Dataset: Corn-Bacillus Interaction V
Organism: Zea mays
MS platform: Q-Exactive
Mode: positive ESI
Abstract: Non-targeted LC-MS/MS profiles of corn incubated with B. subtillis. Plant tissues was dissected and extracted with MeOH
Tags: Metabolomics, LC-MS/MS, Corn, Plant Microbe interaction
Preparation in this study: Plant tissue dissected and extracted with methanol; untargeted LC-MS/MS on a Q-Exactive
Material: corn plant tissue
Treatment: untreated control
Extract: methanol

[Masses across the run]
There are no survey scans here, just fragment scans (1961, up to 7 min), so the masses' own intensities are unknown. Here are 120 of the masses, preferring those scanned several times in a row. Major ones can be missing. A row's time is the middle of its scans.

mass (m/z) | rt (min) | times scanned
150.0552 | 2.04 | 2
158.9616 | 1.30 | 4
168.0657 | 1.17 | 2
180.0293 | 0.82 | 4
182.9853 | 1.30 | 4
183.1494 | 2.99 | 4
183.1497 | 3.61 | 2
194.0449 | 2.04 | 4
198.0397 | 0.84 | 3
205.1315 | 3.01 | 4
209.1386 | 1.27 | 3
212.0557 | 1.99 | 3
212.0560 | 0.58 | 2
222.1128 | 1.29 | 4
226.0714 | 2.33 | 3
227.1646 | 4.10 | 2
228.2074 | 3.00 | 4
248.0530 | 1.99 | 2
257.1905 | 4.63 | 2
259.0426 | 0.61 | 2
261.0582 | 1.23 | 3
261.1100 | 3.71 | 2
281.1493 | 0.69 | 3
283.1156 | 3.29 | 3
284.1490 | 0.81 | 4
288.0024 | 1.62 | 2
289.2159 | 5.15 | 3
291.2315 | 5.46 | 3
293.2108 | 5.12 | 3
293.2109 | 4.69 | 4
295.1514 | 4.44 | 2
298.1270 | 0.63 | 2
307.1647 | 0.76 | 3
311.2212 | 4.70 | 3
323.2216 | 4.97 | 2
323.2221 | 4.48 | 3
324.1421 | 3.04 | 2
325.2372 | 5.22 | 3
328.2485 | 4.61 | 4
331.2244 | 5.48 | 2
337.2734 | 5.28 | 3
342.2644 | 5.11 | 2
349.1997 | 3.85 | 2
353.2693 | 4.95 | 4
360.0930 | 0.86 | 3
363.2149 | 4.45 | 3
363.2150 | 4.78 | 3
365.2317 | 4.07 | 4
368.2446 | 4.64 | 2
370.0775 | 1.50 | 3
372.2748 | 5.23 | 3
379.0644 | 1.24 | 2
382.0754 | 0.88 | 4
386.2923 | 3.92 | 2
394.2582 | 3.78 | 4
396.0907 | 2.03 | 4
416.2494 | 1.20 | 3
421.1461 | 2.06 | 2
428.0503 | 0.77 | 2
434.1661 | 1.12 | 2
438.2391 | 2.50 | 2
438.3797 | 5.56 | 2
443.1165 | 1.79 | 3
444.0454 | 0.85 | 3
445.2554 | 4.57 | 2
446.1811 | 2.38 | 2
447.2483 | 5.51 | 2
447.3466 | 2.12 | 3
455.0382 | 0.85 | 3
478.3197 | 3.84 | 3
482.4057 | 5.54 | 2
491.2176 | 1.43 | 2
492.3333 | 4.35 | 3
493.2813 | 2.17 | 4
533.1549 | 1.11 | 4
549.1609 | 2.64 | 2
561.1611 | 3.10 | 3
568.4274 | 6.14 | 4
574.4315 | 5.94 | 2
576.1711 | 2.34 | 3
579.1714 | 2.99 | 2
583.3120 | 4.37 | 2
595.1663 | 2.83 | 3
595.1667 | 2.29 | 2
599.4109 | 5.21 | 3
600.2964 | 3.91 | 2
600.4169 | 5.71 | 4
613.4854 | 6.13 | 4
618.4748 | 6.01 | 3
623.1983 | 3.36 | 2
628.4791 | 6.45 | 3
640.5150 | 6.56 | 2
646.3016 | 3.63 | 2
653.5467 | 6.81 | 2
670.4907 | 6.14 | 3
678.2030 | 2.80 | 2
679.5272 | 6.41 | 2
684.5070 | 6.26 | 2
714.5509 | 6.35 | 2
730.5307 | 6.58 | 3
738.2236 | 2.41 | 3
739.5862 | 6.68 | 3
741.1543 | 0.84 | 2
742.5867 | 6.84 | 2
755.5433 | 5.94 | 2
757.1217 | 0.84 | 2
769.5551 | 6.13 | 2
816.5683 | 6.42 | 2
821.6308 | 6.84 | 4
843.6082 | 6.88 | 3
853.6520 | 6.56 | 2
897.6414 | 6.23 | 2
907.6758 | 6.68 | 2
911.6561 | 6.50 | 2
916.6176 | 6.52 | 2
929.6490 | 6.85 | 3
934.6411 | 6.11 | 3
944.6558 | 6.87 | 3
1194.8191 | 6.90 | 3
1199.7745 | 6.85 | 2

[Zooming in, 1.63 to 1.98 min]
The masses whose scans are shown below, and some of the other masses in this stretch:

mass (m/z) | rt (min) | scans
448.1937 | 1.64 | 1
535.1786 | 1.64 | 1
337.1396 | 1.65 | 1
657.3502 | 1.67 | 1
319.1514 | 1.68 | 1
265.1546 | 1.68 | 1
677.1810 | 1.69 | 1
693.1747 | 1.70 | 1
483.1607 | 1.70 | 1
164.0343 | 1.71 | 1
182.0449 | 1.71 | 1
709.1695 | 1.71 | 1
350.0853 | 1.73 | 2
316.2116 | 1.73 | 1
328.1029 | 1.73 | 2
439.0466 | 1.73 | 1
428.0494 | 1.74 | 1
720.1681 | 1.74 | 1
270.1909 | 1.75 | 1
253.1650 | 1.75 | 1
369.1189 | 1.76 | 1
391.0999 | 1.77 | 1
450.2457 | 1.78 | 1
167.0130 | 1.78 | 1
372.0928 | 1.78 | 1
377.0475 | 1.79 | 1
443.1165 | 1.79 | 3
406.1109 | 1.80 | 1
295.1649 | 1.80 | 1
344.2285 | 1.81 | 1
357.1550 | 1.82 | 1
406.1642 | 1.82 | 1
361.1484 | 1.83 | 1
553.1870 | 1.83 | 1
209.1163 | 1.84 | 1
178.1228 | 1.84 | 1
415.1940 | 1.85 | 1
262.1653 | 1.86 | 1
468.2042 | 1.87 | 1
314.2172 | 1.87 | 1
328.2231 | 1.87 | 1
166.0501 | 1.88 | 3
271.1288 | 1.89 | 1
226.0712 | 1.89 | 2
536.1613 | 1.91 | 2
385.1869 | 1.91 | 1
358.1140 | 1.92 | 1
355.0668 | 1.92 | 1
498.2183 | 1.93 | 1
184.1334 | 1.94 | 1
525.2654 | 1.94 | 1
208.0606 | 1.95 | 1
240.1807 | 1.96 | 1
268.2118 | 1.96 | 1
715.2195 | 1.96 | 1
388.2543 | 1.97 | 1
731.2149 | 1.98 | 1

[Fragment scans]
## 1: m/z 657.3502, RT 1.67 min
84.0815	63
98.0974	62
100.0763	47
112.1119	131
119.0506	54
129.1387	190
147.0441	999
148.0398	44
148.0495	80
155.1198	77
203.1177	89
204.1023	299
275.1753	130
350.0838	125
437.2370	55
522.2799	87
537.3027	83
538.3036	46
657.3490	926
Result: Fragment formulas: 204.1023 C12H14NO2+, 147.0441 C9H7O2+, 129.1387 C7H17N2+. Ion formula probably C34H49N4O9+. (p = 0.74).
Ranked candidates for C34H48N4O9 [M+H]+: O=C1CC(c2ccc(O)cc2)NCCCNCCCCN(C(=O)C=Cc2ccc(OC3OC(CO)C(O)C(O)C3O)cc2)CCCN1 (in silico): 0.11; O=C1CC(c2ccc(OC3OC(CO)C(O)C(O)C3O)cc2)NCCCNCCCCN(C(=O)C=Cc2ccc(O)cc2)CCCN1 (in silico): 0.03; other: 0.86

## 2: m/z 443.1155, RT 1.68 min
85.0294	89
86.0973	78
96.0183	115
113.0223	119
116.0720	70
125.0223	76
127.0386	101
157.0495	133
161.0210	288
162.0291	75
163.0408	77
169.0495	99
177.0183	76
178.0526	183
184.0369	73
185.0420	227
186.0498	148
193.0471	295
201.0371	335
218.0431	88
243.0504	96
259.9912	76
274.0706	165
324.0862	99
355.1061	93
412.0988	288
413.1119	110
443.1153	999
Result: Low-mass fragments fit 96.0183 C3H2N3O+, 86.0973 C5H12N+, 85.0294 C4H5O2+.

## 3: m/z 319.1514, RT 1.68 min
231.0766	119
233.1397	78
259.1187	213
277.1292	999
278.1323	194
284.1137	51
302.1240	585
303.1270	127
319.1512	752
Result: Neutral losses: NH3 to 302.1240. Ion formula probably C14H19N6O3+. (p = 0.77)

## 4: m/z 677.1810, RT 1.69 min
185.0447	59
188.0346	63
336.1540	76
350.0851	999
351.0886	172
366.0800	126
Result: Ion formula probably C28H34N2NaO16+. (p = 0.57)

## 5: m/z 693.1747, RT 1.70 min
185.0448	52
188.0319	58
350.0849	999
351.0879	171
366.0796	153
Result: Unknown.

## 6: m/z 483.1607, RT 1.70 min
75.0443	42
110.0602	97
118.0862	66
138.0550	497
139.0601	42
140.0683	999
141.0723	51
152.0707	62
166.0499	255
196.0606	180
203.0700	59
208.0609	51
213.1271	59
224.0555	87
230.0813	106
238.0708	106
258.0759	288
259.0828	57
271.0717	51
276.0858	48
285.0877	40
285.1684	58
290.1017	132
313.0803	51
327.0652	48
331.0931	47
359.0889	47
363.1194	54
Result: Assigned product ions: 258.0759 C14H12NO4+, 166.0499 C8H8NO3+, 138.0550 C7H8NO2+. Ion formula probably C21H27N2O11+. (p = 0.62)

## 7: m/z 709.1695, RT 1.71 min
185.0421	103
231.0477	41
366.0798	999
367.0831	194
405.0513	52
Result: Ion formula probably C28H34N2NaO18+. (p = 0.80)

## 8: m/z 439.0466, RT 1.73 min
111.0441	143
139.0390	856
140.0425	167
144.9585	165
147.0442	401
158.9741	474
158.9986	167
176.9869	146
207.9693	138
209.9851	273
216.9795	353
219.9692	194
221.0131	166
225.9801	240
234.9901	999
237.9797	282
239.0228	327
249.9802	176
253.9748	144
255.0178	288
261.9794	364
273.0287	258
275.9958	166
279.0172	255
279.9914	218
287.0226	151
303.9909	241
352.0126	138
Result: Likely inorganic or metal-containing ion. (p = 0.80)

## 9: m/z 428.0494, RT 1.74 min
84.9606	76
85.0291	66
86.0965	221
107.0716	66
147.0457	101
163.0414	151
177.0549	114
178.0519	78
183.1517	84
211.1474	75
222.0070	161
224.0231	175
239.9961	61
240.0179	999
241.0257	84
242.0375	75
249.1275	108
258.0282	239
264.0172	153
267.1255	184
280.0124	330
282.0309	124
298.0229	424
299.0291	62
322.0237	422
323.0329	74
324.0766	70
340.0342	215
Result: Low-mass fragments fit 86.0965 C5H12N+, 85.0291 C4H5O2+.

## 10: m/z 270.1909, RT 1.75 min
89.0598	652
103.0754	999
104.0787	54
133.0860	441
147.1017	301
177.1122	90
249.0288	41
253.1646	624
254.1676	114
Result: 2,5,8,11,14-Pentaoxahexadecan-16-ol, COCCOCCOCCOCCOCCO; C11H24O6, [M+NH4]+. No standard was run. (p = 0.95). Class: Organooxygen compounds.
Ranked candidates for C11H24O6 [M+NH4]+: 2,5,8,11,14-Pentaoxahexadecan-16-ol, COCCOCCOCCOCCOCCO: 0.95; other: 0.05

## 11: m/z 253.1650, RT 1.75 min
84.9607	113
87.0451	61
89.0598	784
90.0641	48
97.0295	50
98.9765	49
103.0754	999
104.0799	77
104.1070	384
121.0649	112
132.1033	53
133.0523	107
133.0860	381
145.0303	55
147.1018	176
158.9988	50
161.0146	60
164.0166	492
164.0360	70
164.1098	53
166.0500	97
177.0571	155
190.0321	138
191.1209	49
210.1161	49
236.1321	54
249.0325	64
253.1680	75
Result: Appears at about the same time as scan 10, and the two masses fit one molecule, C11H24O6, as [M+NH4]+ there and [M+H]+ here. Tentatively 2,5,8,11,14-Pentaoxahexadecan-16-ol, COCCOCCOCCOCCOCCO or a related isomer (C11H24O6, [M+H]+). (p = 0.50). Class: Organooxygen compounds.
Ranked candidates for C11H24O6 [M+H]+: 2,5,8,11,14-Pentaoxahexadecan-16-ol, COCCOCCOCCOCCOCCO: 0.23; other: 0.77

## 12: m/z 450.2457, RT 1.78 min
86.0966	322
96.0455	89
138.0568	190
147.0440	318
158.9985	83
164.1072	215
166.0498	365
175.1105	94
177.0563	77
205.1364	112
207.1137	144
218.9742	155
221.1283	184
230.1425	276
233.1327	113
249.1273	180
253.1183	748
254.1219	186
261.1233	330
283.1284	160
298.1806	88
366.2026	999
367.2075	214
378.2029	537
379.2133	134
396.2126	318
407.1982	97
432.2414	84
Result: Likely magnesium adduct ion: MgC18H39N4O5Cl+. (p = 0.74)

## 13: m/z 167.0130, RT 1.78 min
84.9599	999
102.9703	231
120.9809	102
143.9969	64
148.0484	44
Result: Likely inorganic or metal-containing ion. (p = 0.80)

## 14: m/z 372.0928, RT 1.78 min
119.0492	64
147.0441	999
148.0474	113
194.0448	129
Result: Assigned ions: 194.0448 C9H8NO4+, 147.0441 C9H7O2+. Ion formula probably C15H18NO10+. (p = 0.52)

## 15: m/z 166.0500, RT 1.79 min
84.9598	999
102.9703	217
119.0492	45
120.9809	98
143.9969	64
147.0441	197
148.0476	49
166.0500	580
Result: The ion is C8H8NO3+. May be an in-source fragment. Some main peaks are unassigned, so the spectrum may be mixed.

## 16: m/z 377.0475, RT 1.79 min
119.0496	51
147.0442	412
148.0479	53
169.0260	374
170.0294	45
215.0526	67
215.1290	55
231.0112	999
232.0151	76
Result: Tentatively O=C(O)CC(O)(C(=O)O)C(OC(=O)C=Cc1ccc(O)cc1)C(=O)O (C15H14O10, [M+Na]+). (p = 0.59).
Ranked candidates for C15H14O10 [M+Na]+: O=C(O)CC(O)(C(=O)O)C(OC(=O)C=Cc1ccc(O)cc1)C(=O)O: 0.59; other: 0.41

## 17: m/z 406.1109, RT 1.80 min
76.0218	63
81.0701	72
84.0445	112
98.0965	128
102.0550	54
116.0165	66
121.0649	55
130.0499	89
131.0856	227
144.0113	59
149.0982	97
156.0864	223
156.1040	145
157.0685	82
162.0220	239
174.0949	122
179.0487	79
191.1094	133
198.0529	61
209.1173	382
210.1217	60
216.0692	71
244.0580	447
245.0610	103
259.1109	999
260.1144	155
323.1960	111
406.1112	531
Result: Neutral losses: C6H10O5 to 244.0580. Low-mass fragments fit 131.0856 C10H11+, 130.0499 C5H8NO3+, 98.0965 C6H12N+, 84.0445 C4H6NO+, 81.0701 C6H9+.

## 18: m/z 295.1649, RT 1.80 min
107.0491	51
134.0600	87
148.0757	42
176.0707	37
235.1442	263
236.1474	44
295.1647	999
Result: Neutral losses: C2H4O2 to 235.1442. Tentatively H-Tyr-Leu-OH, CC(C)CC(NC(=O)C(N)Cc1ccc(O)cc1)C(=O)O or a related isomer (C15H22N2O4, [M+H]+). A better scan would help confirm this. (p = 0.60).
Ranked candidates for C15H22N2O4 [M+H]+: H-Tyr-Leu-OH, CC(C)CC(NC(=O)C(N)Cc1ccc(O)cc1)C(=O)O: 0.05; H-Tyr-Ile-OH, CCC(C)C(NC(=O)C(N)Cc1ccc(O)cc1)C(=O)O: 0.05; CCCCC(NC(=O)C(N)Cc1ccc(O)cc1)C(=O)O: 0.03; other: 0.87

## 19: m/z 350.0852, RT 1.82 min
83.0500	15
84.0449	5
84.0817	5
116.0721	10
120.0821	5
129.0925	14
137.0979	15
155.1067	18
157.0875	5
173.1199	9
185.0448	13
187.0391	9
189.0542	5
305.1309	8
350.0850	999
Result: Ion formula probably C14H17NNaO8+. A better scan would help confirm this. (p = 0.77)

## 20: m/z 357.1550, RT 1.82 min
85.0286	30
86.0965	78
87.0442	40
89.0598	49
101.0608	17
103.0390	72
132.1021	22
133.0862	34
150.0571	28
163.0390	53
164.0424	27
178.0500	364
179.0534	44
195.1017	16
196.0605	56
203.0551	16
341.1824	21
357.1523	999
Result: Low-mass fragments fit 103.0390 C4H7O3+, 89.0598 C4H9O2+, 87.0442 C4H7O2+, 86.0965 C5H12N+, 85.0286 C4H5O2+.

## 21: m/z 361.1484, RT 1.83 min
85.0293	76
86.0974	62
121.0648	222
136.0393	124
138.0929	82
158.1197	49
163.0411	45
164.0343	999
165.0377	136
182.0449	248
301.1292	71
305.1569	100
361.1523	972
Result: Low-mass fragments fit 86.0974 C5H12N+, 85.0293 C4H5O2+.

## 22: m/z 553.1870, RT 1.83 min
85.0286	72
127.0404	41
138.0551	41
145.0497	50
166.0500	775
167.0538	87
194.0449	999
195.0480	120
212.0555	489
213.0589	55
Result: Tentatively DIBOA dihexose, COc1ccc2c(c1)OC(OC1OC(CO)C(O)C(OC3OC(CO)C(O)C(O)C3O)C1O)C(=O)N2O or a related isomer (C21H29NO15, [M+NH4]+). (p = 0.53). Class: Benzoxazines.
Ranked candidates for C21H29NO15 [M+NH4]+: DIBOA dihexose, COc1ccc2c(c1)OC(OC1OC(CO)C(O)C(OC3OC(CO)C(O)C(O)C3O)C1O)C(=O)N2O: 0.26; COc1ccc2c(c1)OC(OC1OC(CO)C(O)C(O)C1O)C(=O)N2OC1OC(CO)C(O)C(O)C1O: 0.13; COc1ccc2c(c1)OC(OC1OC(COC3OC(CO)C(O)C(O)C3O)C(O)C(O)C1O)C(=O)N2O (in silico): 0.05; COc1ccc2c(c1)OC(OC1OC(CO)C(OC3OC(CO)C(O)C(O)C3O)C(O)C1O)C(=O)N2O (in silico): 0.03; DIMBOA + O-Hex-Hex, COc1ccc2c(c1)OC(OC1OC(CO)C(O)C(O)C1OC1OC(CO)C(O)C(O)C1O)C(=O)N2O (in silico): 0.03; other: 0.50

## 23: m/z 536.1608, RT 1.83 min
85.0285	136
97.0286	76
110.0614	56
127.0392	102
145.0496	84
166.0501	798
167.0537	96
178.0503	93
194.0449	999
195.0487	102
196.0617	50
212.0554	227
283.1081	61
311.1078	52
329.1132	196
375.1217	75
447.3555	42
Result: Comes out with scan 22, and together they fit one molecule, C21H29NO15, as [M+NH4]+ there and [M+H]+ here. That would make the ion C21H30NO15+.

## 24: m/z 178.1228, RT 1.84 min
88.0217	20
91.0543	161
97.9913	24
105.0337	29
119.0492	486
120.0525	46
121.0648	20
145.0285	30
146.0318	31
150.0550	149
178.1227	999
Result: The ion is C11H16NO+. (p = 0.96)

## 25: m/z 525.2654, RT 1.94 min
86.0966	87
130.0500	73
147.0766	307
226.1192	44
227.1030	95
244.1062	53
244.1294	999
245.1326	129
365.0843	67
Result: Peaks explained: 244.1294 C10H18N3O4+, 147.0766 C5H11N2O3+, 86.0966 C5H12N+. Likely formula C23H36N6O8 ([M+H]+, ion C23H37N6O8+). (p = 0.88). Class: Polypeptides.
Ranked candidates for C23H36N6O8 [M+H]+: CC(C)CC(NC(=O)CNC(=O)C1CCC(=O)N1)C(=O)N1CCCC1C(=O)NC(CCC(N)=O)C(=O)O (in silico): 0.09; CCC(C)C(NC(=O)CNC(=O)C1CCC(=O)N1)C(=O)N1CCCC1C(=O)NC(CCC(N)=O)C(=O)O (in silico): 0.04; other: 0.87

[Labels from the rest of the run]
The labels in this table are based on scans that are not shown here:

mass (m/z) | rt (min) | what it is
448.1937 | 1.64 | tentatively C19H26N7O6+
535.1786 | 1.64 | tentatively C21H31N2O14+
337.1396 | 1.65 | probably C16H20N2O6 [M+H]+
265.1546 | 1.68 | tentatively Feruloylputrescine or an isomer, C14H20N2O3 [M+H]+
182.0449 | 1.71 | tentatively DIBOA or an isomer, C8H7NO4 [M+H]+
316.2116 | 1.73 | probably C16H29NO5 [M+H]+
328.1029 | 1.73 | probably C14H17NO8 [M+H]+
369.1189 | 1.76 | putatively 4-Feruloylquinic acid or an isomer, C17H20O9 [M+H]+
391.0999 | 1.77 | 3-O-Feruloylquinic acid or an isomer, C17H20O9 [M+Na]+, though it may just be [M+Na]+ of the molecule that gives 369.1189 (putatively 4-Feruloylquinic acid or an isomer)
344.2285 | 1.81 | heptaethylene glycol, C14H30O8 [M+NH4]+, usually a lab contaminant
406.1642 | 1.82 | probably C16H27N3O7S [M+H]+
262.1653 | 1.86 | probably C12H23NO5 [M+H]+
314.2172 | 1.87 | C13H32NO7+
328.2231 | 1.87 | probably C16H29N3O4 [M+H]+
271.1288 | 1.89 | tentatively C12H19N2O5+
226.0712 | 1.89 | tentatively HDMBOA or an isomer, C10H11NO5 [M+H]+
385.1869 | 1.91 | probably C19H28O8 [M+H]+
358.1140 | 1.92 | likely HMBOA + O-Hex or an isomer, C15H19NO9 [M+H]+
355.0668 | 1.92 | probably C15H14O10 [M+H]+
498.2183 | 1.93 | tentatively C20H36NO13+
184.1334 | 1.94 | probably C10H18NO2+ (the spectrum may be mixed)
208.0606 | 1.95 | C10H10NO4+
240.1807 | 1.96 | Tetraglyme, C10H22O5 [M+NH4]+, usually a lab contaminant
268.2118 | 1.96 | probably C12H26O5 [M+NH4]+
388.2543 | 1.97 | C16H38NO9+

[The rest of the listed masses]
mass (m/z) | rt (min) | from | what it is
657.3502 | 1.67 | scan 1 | tentatively C34H49N4O9+
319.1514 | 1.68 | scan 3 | tentatively C14H19N6O3+
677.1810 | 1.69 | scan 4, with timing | probably [2M+Na]+ of the molecule that gives 328.1029 (C14H17NO8)
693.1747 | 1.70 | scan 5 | not assigned
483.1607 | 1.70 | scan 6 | tentatively C21H27N2O11+
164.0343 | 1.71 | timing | probably [M+H-H2O]+ of the molecule that gives 182.0449 (tentatively DIBOA or an isomer)
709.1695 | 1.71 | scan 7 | tentatively C28H34N2NaO18+
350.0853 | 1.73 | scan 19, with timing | probably [M+Na]+ of the molecule that gives 328.1029 (C14H17NO8)
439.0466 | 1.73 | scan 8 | probably an inorganic or metal-containing ion
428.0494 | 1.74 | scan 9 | not assigned
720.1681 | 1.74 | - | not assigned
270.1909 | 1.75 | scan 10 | 2,5,8,11,14-Pentaoxahexadecan-16-ol, C11H24O6 [M+NH4]+, usually a lab contaminant
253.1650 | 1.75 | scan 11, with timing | probably [M+H]+ of the molecule that gives 270.1909 (2,5,8,11,14-Pentaoxahexadecan-16-ol), usually a lab contaminant
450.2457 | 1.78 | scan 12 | probably a magnesium adduct ion
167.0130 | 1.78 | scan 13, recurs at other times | probably an inorganic or metal-containing ion (perhaps background, or a peak's tail)
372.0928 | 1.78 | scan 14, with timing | probably [M+NH4]+ of the molecule that gives 377.0475 (C15H14O10)
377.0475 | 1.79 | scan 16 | tentatively O=C(O)CC(O)(C(=O)O)C(OC(=O)C=Cc1ccc(O)cc1)C(=O)O, C15H14O10 [M+Na]+
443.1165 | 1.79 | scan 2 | not assigned
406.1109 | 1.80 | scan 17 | not assigned
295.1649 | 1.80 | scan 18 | tentatively H-Tyr-Leu-OH or an isomer, C15H22N2O4 [M+H]+
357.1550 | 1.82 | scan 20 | not assigned
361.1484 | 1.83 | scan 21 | not assigned
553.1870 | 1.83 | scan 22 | tentatively DIBOA dihexose or an isomer, C21H29NO15 [M+NH4]+
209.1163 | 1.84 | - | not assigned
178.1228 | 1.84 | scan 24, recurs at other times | C11H16NO+ (perhaps background, or a peak's tail)
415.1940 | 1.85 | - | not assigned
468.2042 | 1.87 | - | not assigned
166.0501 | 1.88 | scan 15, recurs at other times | probably C8H8NO3+ (the spectrum may be mixed) (perhaps background, or a peak's tail)
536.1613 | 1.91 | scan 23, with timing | probably [M+H]+ of the molecule that gives 553.1870 (tentatively DIBOA dihexose or an isomer)
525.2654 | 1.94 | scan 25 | probably C23H36N6O8 [M+H]+
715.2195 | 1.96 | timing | probably [2M+H]+ of the molecule that gives 358.1140 (likely HMBOA + O-Hex or an isomer)
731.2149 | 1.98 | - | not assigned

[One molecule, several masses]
- At 1.71 min, 2 masses probably come from one molecule, tentatively DIBOA or an isomer (C8H7NO4): 182.0449 [M+H]+ and 164.0343 [M+H-H2O]+.
- At 1.73 min, 3 masses probably come from one molecule, C14H17NO8: 328.1029 [M+H]+, 350.0853 [M+Na]+ and 677.1810 [2M+Na]+.
- At 1.75 min, 2 masses probably come from one molecule, 2,5,8,11,14-Pentaoxahexadecan-16-ol (C11H24O6), usually a lab contaminant: 270.1909 [M+NH4]+ and 253.1650 [M+H]+.
- At 1.79 min, 2 masses probably come from one molecule, tentatively O=C(O)CC(O)(C(=O)O)C(OC(=O)C=Cc1ccc(O)cc1)C(=O)O (C15H14O10): 377.0475 [M+Na]+ and 372.0928 [M+NH4]+.
- At 1.83 min, 2 masses probably come from one molecule, tentatively DIBOA dihexose or an isomer (C21H29NO15): 553.1870 [M+NH4]+ and 536.1613 [M+H]+.
- At 1.92 min, 2 masses probably come from one molecule, likely HMBOA + O-Hex or an isomer (C15H19NO9): 358.1140 [M+H]+ and 715.2195 [2M+H]+.